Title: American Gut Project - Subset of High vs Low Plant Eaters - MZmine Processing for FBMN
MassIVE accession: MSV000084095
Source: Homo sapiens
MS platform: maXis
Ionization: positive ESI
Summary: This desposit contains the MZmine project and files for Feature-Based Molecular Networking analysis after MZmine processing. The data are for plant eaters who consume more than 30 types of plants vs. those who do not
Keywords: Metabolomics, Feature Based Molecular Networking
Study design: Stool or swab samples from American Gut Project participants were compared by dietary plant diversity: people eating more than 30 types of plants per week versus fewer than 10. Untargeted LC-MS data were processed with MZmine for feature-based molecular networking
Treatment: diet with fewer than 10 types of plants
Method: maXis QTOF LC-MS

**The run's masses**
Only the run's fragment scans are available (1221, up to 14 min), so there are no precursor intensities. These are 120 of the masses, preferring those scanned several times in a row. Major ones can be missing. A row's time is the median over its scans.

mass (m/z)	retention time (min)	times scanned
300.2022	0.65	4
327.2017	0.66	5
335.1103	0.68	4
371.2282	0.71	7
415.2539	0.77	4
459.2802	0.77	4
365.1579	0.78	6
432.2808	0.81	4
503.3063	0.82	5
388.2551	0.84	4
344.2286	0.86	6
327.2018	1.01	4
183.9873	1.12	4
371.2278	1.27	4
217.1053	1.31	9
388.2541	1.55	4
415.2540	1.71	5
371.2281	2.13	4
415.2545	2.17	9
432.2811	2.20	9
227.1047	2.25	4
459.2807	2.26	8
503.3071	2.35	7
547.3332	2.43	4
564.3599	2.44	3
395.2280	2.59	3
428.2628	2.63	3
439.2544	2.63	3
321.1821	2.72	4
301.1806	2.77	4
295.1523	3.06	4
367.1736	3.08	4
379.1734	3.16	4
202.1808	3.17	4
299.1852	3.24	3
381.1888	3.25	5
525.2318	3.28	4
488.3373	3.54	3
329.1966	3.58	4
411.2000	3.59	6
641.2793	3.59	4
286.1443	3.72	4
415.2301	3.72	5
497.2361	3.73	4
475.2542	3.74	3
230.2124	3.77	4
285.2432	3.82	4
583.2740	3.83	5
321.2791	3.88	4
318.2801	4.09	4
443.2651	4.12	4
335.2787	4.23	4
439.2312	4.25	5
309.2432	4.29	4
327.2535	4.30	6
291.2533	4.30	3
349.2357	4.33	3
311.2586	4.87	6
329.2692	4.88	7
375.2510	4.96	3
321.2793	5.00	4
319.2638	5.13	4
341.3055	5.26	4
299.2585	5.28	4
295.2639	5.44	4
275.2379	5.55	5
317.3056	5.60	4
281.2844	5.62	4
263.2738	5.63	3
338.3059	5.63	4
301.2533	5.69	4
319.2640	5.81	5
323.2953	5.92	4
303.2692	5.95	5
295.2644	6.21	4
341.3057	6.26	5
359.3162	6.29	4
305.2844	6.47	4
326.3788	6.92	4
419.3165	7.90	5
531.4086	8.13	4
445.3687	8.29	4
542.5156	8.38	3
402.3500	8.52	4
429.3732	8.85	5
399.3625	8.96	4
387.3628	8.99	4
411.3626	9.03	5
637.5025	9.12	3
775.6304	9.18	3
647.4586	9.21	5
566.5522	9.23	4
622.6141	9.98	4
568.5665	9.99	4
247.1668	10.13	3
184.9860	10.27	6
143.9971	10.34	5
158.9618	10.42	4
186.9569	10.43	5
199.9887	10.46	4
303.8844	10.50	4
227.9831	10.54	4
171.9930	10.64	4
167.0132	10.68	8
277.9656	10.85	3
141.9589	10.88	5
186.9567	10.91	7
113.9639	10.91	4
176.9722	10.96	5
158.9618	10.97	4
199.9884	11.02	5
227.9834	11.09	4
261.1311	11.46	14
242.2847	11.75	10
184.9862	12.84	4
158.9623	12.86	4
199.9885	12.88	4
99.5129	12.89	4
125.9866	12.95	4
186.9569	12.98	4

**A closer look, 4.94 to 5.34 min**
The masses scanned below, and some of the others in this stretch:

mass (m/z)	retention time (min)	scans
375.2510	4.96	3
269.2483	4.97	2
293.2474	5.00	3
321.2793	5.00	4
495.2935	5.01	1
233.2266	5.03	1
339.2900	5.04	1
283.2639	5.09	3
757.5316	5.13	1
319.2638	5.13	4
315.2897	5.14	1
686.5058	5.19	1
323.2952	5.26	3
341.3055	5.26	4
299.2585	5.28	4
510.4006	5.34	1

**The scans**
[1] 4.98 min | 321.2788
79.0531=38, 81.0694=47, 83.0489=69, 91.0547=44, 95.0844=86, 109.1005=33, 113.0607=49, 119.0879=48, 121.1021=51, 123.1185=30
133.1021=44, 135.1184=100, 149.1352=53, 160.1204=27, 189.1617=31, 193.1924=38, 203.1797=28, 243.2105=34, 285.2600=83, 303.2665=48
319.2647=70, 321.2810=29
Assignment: The ion is C21H37O2+.

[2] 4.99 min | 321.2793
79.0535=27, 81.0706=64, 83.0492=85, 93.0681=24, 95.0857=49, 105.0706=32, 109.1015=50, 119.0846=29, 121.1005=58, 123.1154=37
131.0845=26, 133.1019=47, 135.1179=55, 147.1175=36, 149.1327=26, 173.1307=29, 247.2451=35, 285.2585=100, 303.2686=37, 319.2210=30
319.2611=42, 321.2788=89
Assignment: [M+H]+ of C21H36O2; best candidate, uncertain: pregnanediol, CC(O)C1CCC2C3CCC4CC(O)CCC4(C)C3CCC12C. Confidence 0.58.
Chance of each structure for C21H36O2 [M+H]+: pregnanediol, CC(O)C1CCC2C3CCC4CC(O)CCC4(C)C3CCC12C: 58%; CC(O)C1CCC2C3CCC4CC(O)C(C)CC4C3CCC12C: 8%; bolasterone m, CC1CC2CC(O)CCC2(C)C2CCC3(C)C(CCC3(C)O)C12: 7%; not listed: 27%
Peak formulas, by exact mass: m/z 321.2788 C21H37O2+ (precursor); m/z 303.2686 C21H35O+; m/z 285.2585 C21H33+; m/z 149.1327 C11H17+; m/z 147.1175 C11H15+; m/z 135.1179 C10H15+; m/z 133.1019 C10H13+; m/z 121.1005 C9H13+; m/z 109.1015 C8H13+; m/z 105.0706 C8H9+; m/z 95.0857 C7H11+; m/z 83.0492 C5H7O+; m/z 81.0706 C6H9+; m/z 79.0535 C6H7+

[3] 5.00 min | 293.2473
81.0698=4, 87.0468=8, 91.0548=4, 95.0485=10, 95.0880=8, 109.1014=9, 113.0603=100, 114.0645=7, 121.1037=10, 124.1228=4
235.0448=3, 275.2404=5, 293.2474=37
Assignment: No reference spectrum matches. Tentative formulas, best first: C19H33O2+, score 0.83. Under C19H33O2+: fragment formulas: 113.0603 C6H9O2+, 109.1014 C8H13+, 95.0485 C6H7O+, 81.0698 C6H9+.

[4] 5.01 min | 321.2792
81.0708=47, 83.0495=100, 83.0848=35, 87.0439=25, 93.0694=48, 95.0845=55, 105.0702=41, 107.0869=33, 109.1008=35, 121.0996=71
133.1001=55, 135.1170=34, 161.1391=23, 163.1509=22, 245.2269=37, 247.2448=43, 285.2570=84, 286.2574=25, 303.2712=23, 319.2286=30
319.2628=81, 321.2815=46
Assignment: C21H37O2+; most likely C21H36O2 as [M+H]+. No structure assigned.

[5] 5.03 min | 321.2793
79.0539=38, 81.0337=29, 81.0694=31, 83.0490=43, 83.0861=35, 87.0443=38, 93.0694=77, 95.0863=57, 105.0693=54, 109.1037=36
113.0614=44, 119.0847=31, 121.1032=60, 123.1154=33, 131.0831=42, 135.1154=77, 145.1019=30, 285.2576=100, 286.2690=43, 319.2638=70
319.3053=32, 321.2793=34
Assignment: The ion is C21H37O2+.

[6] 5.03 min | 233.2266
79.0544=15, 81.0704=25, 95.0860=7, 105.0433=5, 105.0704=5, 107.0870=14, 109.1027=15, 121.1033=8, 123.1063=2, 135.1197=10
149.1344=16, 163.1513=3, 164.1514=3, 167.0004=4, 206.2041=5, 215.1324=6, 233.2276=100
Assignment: The ion is C17H29+.

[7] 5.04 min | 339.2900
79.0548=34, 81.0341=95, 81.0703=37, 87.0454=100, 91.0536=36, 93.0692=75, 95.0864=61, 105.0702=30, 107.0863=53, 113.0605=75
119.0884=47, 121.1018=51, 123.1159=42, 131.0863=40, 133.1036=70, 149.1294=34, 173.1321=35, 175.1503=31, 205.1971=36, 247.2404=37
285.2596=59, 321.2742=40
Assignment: C21H39O3+; most likely C21H38O3 as [M+H]+. No structure assigned. Confidence 0.80.
Peak formulas, by exact mass: m/z 173.1321 C13H17+; m/z 131.0863 C10H11+; m/z 121.1018 C9H13+; m/z 113.0605 C6H9O2+; m/z 107.0863 C8H11+; m/z 105.0702 C8H9+; m/z 95.0864 C7H11+; m/z 93.0692 C7H9+; m/z 91.0536 C7H7+; m/z 81.0703 C6H9+; m/z 81.0341 C5H5O+; m/z 79.0548 C6H7+

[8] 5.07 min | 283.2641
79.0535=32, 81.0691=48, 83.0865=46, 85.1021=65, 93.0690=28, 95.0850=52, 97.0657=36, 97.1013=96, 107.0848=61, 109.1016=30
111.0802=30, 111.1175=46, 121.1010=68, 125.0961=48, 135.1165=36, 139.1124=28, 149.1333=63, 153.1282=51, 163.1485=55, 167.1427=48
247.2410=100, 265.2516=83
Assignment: The ion is C18H35O2+. Possibly formed in the source. Confidence 1.00.
Peak formulas, by exact mass: m/z 167.1427 C11H19O+; m/z 153.1282 C10H17O+; m/z 149.1333 C11H17+; m/z 139.1124 C9H15O+; m/z 135.1165 C10H15+; m/z 125.0961 C8H13O+; m/z 121.1010 C9H13+; m/z 111.1175 C8H15+; m/z 111.0802 C7H11O+; m/z 109.1016 C8H13+; m/z 107.0848 C8H11+; m/z 97.1013 C7H13+; m/z 97.0657 C6H9O+; m/z 95.0850 C7H11+; m/z 85.1021 C6H13+; m/z 83.0865 C6H11+; m/z 81.0691 C6H9+; m/z 79.0535 C6H7+

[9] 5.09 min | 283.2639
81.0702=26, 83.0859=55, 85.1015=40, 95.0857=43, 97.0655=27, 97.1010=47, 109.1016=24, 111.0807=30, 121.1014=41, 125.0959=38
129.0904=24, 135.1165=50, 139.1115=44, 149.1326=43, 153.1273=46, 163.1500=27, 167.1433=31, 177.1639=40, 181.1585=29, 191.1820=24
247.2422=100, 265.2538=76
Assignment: The ion is C18H35O2+. Possibly formed in the source. Confidence 1.00.
Peak formulas, by exact mass: m/z 265.2538 C18H33O+; m/z 247.2422 C18H31+; m/z 181.1585 C12H21O+; m/z 167.1433 C11H19O+; m/z 153.1273 C10H17O+; m/z 149.1326 C11H17+; m/z 139.1115 C9H15O+; m/z 135.1165 C10H15+; m/z 129.0904 C7H13O2+; m/z 125.0959 C8H13O+; m/z 121.1014 C9H13+; m/z 111.0807 C7H11O+; m/z 109.1016 C8H13+; m/z 97.1010 C7H13+; m/z 97.0655 C6H9O+; m/z 95.0857 C7H11+; m/z 85.1015 C6H13+; m/z 83.0859 C6H11+; m/z 81.0702 C6H9+

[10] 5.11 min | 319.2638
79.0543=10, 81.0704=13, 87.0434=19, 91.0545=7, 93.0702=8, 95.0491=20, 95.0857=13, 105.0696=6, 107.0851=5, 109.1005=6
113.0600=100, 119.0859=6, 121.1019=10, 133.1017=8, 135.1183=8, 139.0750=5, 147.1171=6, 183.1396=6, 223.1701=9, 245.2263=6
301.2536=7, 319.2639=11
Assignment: The ion is C21H35O2+. Confidence 1.00.
Peak formulas, by exact mass: m/z 319.2639 C21H35O2+ (precursor); m/z 301.2536 C21H33O+; m/z 245.2263 C18H29+; m/z 223.1701 C14H23O2+; m/z 147.1171 C11H15+; m/z 139.0750 C8H11O2+; m/z 133.1017 C10H13+; m/z 121.1019 C9H13+; m/z 119.0859 C9H11+; m/z 113.0600 C6H9O2+; m/z 109.1005 C8H13+; m/z 107.0851 C8H11+; m/z 105.0696 C8H9+; m/z 95.0857 C7H11+; m/z 95.0491 C6H7O+; m/z 93.0702 C7H9+; m/z 91.0545 C7H7+; m/z 87.0434 C4H7O2+; m/z 81.0704 C6H9+; m/z 79.0543 C6H7+

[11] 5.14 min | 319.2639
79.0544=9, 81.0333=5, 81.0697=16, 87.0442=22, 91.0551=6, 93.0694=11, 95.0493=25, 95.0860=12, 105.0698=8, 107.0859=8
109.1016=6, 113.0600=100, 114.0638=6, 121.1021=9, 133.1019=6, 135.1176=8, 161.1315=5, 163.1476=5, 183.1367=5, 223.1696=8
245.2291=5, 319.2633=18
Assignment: The ion is C21H35O2+. Confidence 1.00.
Peak formulas, by exact mass: m/z 319.2633 C21H35O2+ (precursor); m/z 223.1696 C14H23O2+; m/z 163.1476 C12H19+; m/z 135.1176 C10H15+; m/z 133.1019 C10H13+; m/z 121.1021 C9H13+; m/z 113.0600 C6H9O2+; m/z 109.1016 C8H13+; m/z 107.0859 C8H11+; m/z 105.0698 C8H9+; m/z 95.0860 C7H11+; m/z 95.0493 C6H7O+; m/z 93.0694 C7H9+; m/z 91.0551 C7H7+; m/z 87.0442 C4H7O2+; m/z 81.0697 C6H9+; m/z 81.0333 C5H5O+; m/z 79.0544 C6H7+

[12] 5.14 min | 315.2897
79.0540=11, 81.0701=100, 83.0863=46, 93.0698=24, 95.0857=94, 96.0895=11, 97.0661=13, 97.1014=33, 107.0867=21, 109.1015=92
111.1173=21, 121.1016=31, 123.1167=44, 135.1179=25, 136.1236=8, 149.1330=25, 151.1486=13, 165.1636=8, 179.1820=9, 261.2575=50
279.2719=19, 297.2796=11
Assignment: C19H39O3+; most likely C19H38O3 as [M+H]+. No structure assigned. Confidence 0.93.
Peak formulas, by exact mass: m/z 297.2796 C19H37O2+; m/z 261.2575 C19H33+; m/z 165.1636 C12H21+; m/z 151.1486 C11H19+; m/z 149.1330 C11H17+; m/z 135.1179 C10H15+; m/z 123.1167 C9H15+; m/z 121.1016 C9H13+; m/z 111.1173 C8H15+; m/z 109.1015 C8H13+; m/z 107.0867 C8H11+; m/z 97.1014 C7H13+; m/z 95.0857 C7H11+; m/z 93.0698 C7H9+; m/z 83.0863 C6H11+; m/z 81.0701 C6H9+; m/z 79.0540 C6H7+

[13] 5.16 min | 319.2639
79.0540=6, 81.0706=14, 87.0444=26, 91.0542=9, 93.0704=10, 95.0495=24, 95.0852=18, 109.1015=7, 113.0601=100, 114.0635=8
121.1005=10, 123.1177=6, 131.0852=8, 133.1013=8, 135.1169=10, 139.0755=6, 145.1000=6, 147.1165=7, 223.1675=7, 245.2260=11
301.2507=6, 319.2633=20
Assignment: The ion is C21H35O2+. Confidence 1.00.
Peak formulas, by exact mass: m/z 319.2633 C21H35O2+ (precursor); m/z 245.2260 C18H29+; m/z 147.1165 C11H15+; m/z 139.0755 C8H11O2+; m/z 135.1169 C10H15+; m/z 133.1013 C10H13+; m/z 131.0852 C10H11+; m/z 123.1177 C9H15+; m/z 121.1005 C9H13+; m/z 113.0601 C6H9O2+; m/z 109.1015 C8H13+; m/z 95.0852 C7H11+; m/z 95.0495 C6H7O+; m/z 93.0704 C7H9+; m/z 91.0542 C7H7+; m/z 87.0444 C4H7O2+; m/z 81.0706 C6H9+; m/z 79.0540 C6H7+

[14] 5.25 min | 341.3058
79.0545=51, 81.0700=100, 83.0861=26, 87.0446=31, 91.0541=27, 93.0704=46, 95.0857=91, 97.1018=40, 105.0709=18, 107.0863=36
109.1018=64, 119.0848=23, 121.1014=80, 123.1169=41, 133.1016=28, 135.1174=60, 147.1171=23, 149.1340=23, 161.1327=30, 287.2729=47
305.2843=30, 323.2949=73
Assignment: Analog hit: MG 18:2 | [M+H]+ | delta -13.9793 | +H2 -O. 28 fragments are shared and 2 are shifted. Formula C21H40O3, [M+H]+. The link is tentative.
Peak formulas, by exact mass: m/z 323.2949 C21H39O2+; m/z 161.1327 C12H17+; m/z 147.1171 C11H15+; m/z 135.1174 C10H15+; m/z 133.1016 C10H13+; m/z 123.1169 C9H15+; m/z 121.1014 C9H13+; m/z 119.0848 C9H11+; m/z 109.1018 C8H13+; m/z 107.0863 C8H11+; m/z 105.0709 C8H9+; m/z 97.1018 C7H13+; m/z 95.0857 C7H11+; m/z 93.0704 C7H9+; m/z 91.0541 C7H7+; m/z 83.0861 C6H11+; m/z 81.0700 C6H9+; m/z 79.0545 C6H7+

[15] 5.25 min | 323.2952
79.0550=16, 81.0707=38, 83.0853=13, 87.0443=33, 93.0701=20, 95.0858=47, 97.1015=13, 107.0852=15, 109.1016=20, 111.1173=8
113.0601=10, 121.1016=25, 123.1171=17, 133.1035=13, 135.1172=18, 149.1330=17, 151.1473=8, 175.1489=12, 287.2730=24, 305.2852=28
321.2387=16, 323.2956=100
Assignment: Elutes with scan 14, and the two masses fit one molecule, C21H40O3, as [M+H]+ there and [M+H-H2O]+ here. The ion is then C21H39O2+.
Peak formulas, by exact mass: m/z 323.2956 C21H39O2+ (precursor); m/z 305.2852 C21H37O+; m/z 287.2730 C21H35+; m/z 175.1489 C13H19+; m/z 149.1330 C11H17+; m/z 135.1172 C10H15+; m/z 123.1171 C9H15+; m/z 121.1016 C9H13+; m/z 113.0601 C6H9O2+; m/z 111.1173 C8H15+; m/z 109.1016 C8H13+; m/z 107.0852 C8H11+; m/z 97.1015 C7H13+; m/z 95.0858 C7H11+; m/z 93.0701 C7H9+; m/z 87.0443 C4H7O2+; m/z 83.0853 C6H11+; m/z 81.0707 C6H9+; m/z 79.0550 C6H7+

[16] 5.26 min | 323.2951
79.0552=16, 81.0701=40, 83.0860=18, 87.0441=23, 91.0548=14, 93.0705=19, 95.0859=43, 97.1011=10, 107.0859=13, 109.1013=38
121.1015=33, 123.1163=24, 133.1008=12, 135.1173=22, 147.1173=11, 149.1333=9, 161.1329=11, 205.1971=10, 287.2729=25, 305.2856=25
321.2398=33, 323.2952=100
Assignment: Comes out with scan 14, and the two masses fit one molecule, C21H40O3, as [M+H]+ there and [M+H-H2O]+ here. So this ion is probably C21H39O2+.
Peak formulas, by exact mass: m/z 323.2952 C21H39O2+ (precursor); m/z 161.1329 C12H17+; m/z 149.1333 C11H17+; m/z 147.1173 C11H15+; m/z 135.1173 C10H15+; m/z 133.1008 C10H13+; m/z 123.1163 C9H15+; m/z 121.1015 C9H13+; m/z 109.1013 C8H13+; m/z 107.0859 C8H11+; m/z 97.1011 C7H13+; m/z 95.0859 C7H11+; m/z 93.0705 C7H9+; m/z 91.0548 C7H7+; m/z 87.0441 C4H7O2+; m/z 83.0860 C6H11+; m/z 81.0701 C6H9+; m/z 79.0552 C6H7+

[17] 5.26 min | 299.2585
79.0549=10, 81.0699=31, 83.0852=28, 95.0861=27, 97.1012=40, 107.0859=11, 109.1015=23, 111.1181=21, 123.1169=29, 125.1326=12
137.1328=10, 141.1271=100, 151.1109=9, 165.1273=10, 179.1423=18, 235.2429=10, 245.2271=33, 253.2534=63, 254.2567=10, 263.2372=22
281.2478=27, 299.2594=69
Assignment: C18H35O3+; most likely C18H34O3 as [M+H]+. No structure assigned. Confidence 0.88. Likely class: Fatty Acyls.
Chance of each structure for C18H34O3 [M+H]+: 10-Oxooctadecanoic acid, CCCCCCCCC(=O)CCCCCCCCC(=O)O: 26%; FA 18:1+1O, CCCCCCCCC1OC1CCCCCCCC(=O)O: 5%; not listed: 69%
Peak formulas, by exact mass: m/z 299.2594 C18H35O3+ (precursor); m/z 281.2478 C18H33O2+; m/z 263.2372 C18H31O+; m/z 253.2534 C17H33O+; m/z 245.2271 C18H29+; m/z 235.2429 C17H31+; m/z 141.1271 C9H17O+; m/z 137.1328 C10H17+; m/z 125.1326 C9H17+; m/z 123.1169 C9H15+; m/z 109.1015 C8H13+; m/z 107.0859 C8H11+; m/z 97.1012 C7H13+; m/z 95.0861 C7H11+; m/z 83.0852 C6H11+; m/z 81.0699 C6H9+; m/z 79.0549 C6H7+

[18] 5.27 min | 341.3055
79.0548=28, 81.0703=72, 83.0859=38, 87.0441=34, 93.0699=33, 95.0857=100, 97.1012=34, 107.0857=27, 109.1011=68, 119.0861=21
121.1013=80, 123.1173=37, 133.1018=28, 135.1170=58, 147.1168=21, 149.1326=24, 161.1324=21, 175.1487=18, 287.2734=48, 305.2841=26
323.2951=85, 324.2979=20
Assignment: C21H41O3+; most likely C21H40O3 as [M+H]+. No structure assigned. Confidence 0.98.
Chance of each structure for C21H40O3 [M+H]+: henicosa-12,15-diene-1,2,4-triol, CCCCCC=CCC=CCCCCCCCC(O)CC(O)CO: 27%; henicosa-12,15-diene-1,2,3-triol, CCCCCC=CCC=CCCCCCCCCC(O)C(O)CO: 5%; not listed: 68%
Peak formulas, by exact mass: m/z 323.2951 C21H39O2+; m/z 305.2841 C21H37O+; m/z 287.2734 C21H35+; m/z 175.1487 C13H19+; m/z 161.1324 C12H17+; m/z 149.1326 C11H17+; m/z 147.1168 C11H15+; m/z 135.1170 C10H15+; m/z 133.1018 C10H13+; m/z 123.1173 C9H15+; m/z 121.1013 C9H13+; m/z 119.0861 C9H11+; m/z 109.1011 C8H13+; m/z 107.0857 C8H11+; m/z 97.1012 C7H13+; m/z 95.0857 C7H11+; m/z 93.0699 C7H9+; m/z 87.0441 C4H7O2+; m/z 83.0859 C6H11+; m/z 81.0703 C6H9+; m/z 79.0548 C6H7+

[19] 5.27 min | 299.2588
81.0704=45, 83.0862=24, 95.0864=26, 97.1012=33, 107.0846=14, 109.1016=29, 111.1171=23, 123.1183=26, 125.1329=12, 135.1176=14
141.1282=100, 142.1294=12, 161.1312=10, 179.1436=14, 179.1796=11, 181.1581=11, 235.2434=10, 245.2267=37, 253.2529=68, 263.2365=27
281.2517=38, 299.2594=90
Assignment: The ion is C18H35O3+. Confidence 1.00. Likely class: Fatty Acyls.
Peak formulas, by exact mass: m/z 299.2594 C18H35O3+ (precursor); m/z 263.2365 C18H31O+; m/z 253.2529 C17H33O+; m/z 245.2267 C18H29+; m/z 235.2434 C17H31+; m/z 179.1796 C13H23+; m/z 141.1282 C9H17O+; m/z 135.1176 C10H15+; m/z 125.1329 C9H17+; m/z 111.1171 C8H15+; m/z 109.1016 C8H13+; m/z 97.1012 C7H13+; m/z 95.0864 C7H11+; m/z 83.0862 C6H11+; m/z 81.0704 C6H9+

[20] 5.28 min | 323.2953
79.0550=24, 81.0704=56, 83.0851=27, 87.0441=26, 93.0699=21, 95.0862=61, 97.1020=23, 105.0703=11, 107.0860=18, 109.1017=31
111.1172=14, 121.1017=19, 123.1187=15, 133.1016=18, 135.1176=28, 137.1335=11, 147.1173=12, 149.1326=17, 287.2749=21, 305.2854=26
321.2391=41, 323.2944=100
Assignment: Elutes with scan 14, and the two masses fit one molecule, C21H40O3, as [M+H]+ there and [M+H-H2O]+ here. The ion is then C21H39O2+.
Peak formulas, by exact mass: m/z 323.2944 C21H39O2+ (precursor); m/z 305.2854 C21H37O+; m/z 287.2749 C21H35+; m/z 149.1326 C11H17+; m/z 147.1173 C11H15+; m/z 137.1335 C10H17+; m/z 135.1176 C10H15+; m/z 133.1016 C10H13+; m/z 121.1017 C9H13+; m/z 111.1172 C8H15+; m/z 109.1017 C8H13+; m/z 107.0860 C8H11+; m/z 105.0703 C8H9+; m/z 97.1020 C7H13+; m/z 95.0862 C7H11+; m/z 93.0699 C7H9+; m/z 87.0441 C4H7O2+; m/z 83.0851 C6H11+; m/z 81.0704 C6H9+; m/z 79.0550 C6H7+

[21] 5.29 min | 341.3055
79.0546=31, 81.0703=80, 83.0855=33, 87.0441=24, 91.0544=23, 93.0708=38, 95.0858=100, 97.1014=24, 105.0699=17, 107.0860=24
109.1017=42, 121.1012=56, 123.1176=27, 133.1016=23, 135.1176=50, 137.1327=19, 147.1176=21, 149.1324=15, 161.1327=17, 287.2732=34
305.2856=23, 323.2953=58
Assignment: C21H41O3+; most likely C21H40O3 as [M+H]+. No structure assigned. Confidence 0.98.
Chance of each structure for C21H40O3 [M+H]+: henicosa-12,15-diene-1,2,4-triol, CCCCCC=CCC=CCCCCCCCC(O)CC(O)CO: 27%; henicosa-12,15-diene-1,2,3-triol, CCCCCC=CCC=CCCCCCCCCC(O)C(O)CO: 5%; not listed: 68%
Peak formulas, by exact mass: m/z 323.2953 C21H39O2+; m/z 305.2856 C21H37O+; m/z 287.2732 C21H35+; m/z 161.1327 C12H17+; m/z 149.1324 C11H17+; m/z 147.1176 C11H15+; m/z 137.1327 C10H17+; m/z 135.1176 C10H15+; m/z 133.1016 C10H13+; m/z 123.1176 C9H15+; m/z 121.1012 C9H13+; m/z 109.1017 C8H13+; m/z 107.0860 C8H11+; m/z 105.0699 C8H9+; m/z 97.1014 C7H13+; m/z 95.0858 C7H11+; m/z 93.0708 C7H9+; m/z 91.0544 C7H7+; m/z 87.0441 C4H7O2+; m/z 83.0855 C6H11+; m/z 81.0703 C6H9+; m/z 79.0546 C6H7+

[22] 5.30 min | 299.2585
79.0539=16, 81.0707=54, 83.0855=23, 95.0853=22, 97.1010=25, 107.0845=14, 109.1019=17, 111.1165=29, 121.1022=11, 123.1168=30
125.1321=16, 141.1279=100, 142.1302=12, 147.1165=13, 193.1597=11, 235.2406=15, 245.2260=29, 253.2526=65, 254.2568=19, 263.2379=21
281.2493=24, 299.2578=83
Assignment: C18H35O3+; most likely C18H34O3 as [M+H]+. No structure assigned. Confidence 0.87.
Chance of each structure for C18H34O3 [M+H]+: 10-Oxooctadecanoic acid, CCCCCCCCC(=O)CCCCCCCCC(=O)O: 26%; FA 18:1+1O, CCCCCCCCC1OC1CCCCCCCC(=O)O: 5%; not listed: 69%
Peak formulas, by exact mass: m/z 299.2578 C18H35O3+ (precursor); m/z 263.2379 C18H31O+; m/z 253.2526 C17H33O+; m/z 245.2260 C18H29+; m/z 147.1165 C11H15+; m/z 141.1279 C9H17O+; m/z 125.1321 C9H17+; m/z 123.1168 C9H15+; m/z 121.1022 C9H13+; m/z 111.1165 C8H15+; m/z 109.1019 C8H13+; m/z 97.1010 C7H13+; m/z 95.0853 C7H11+; m/z 83.0855 C6H11+; m/z 81.0707 C6H9+; m/z 79.0539 C6H7+

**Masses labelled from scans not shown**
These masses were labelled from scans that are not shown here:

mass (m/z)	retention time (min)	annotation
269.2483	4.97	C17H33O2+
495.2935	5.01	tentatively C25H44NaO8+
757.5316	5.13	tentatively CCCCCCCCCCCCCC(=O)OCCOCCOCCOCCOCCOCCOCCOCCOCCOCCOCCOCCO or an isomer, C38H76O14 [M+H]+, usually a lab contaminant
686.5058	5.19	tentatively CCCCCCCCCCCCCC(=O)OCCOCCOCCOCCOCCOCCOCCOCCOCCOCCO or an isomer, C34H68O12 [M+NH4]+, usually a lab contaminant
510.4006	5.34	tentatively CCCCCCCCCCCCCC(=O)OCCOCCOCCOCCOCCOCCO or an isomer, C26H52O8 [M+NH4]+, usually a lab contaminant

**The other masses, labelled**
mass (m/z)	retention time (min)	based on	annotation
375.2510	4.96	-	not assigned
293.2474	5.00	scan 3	not assigned
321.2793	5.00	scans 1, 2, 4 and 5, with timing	tentatively pregnanediol, C21H36O2 [M+H]+, though it may just be [M+H-H2O]+ of the molecule that gives 339.2900 (C21H38O3)
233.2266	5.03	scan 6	probably C17H29+
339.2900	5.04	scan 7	probably C21H38O3 [M+H]+
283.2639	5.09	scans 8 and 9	C18H35O2+
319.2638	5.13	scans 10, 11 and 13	C21H35O2+
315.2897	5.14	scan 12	probably C19H38O3 [M+H]+
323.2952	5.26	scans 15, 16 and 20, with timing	probably [M+H-H2O]+ of the molecule that gives 341.3055 (C21H40O3)
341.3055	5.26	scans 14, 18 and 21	probably C21H40O3 [M+H]+
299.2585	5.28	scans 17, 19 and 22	probably C18H34O3 [M+H]+

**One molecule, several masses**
- At 5.26 min, 2 masses probably come from one molecule, C21H40O3: 341.3055 [M+H]+ and 323.2952 [M+H-H2O]+.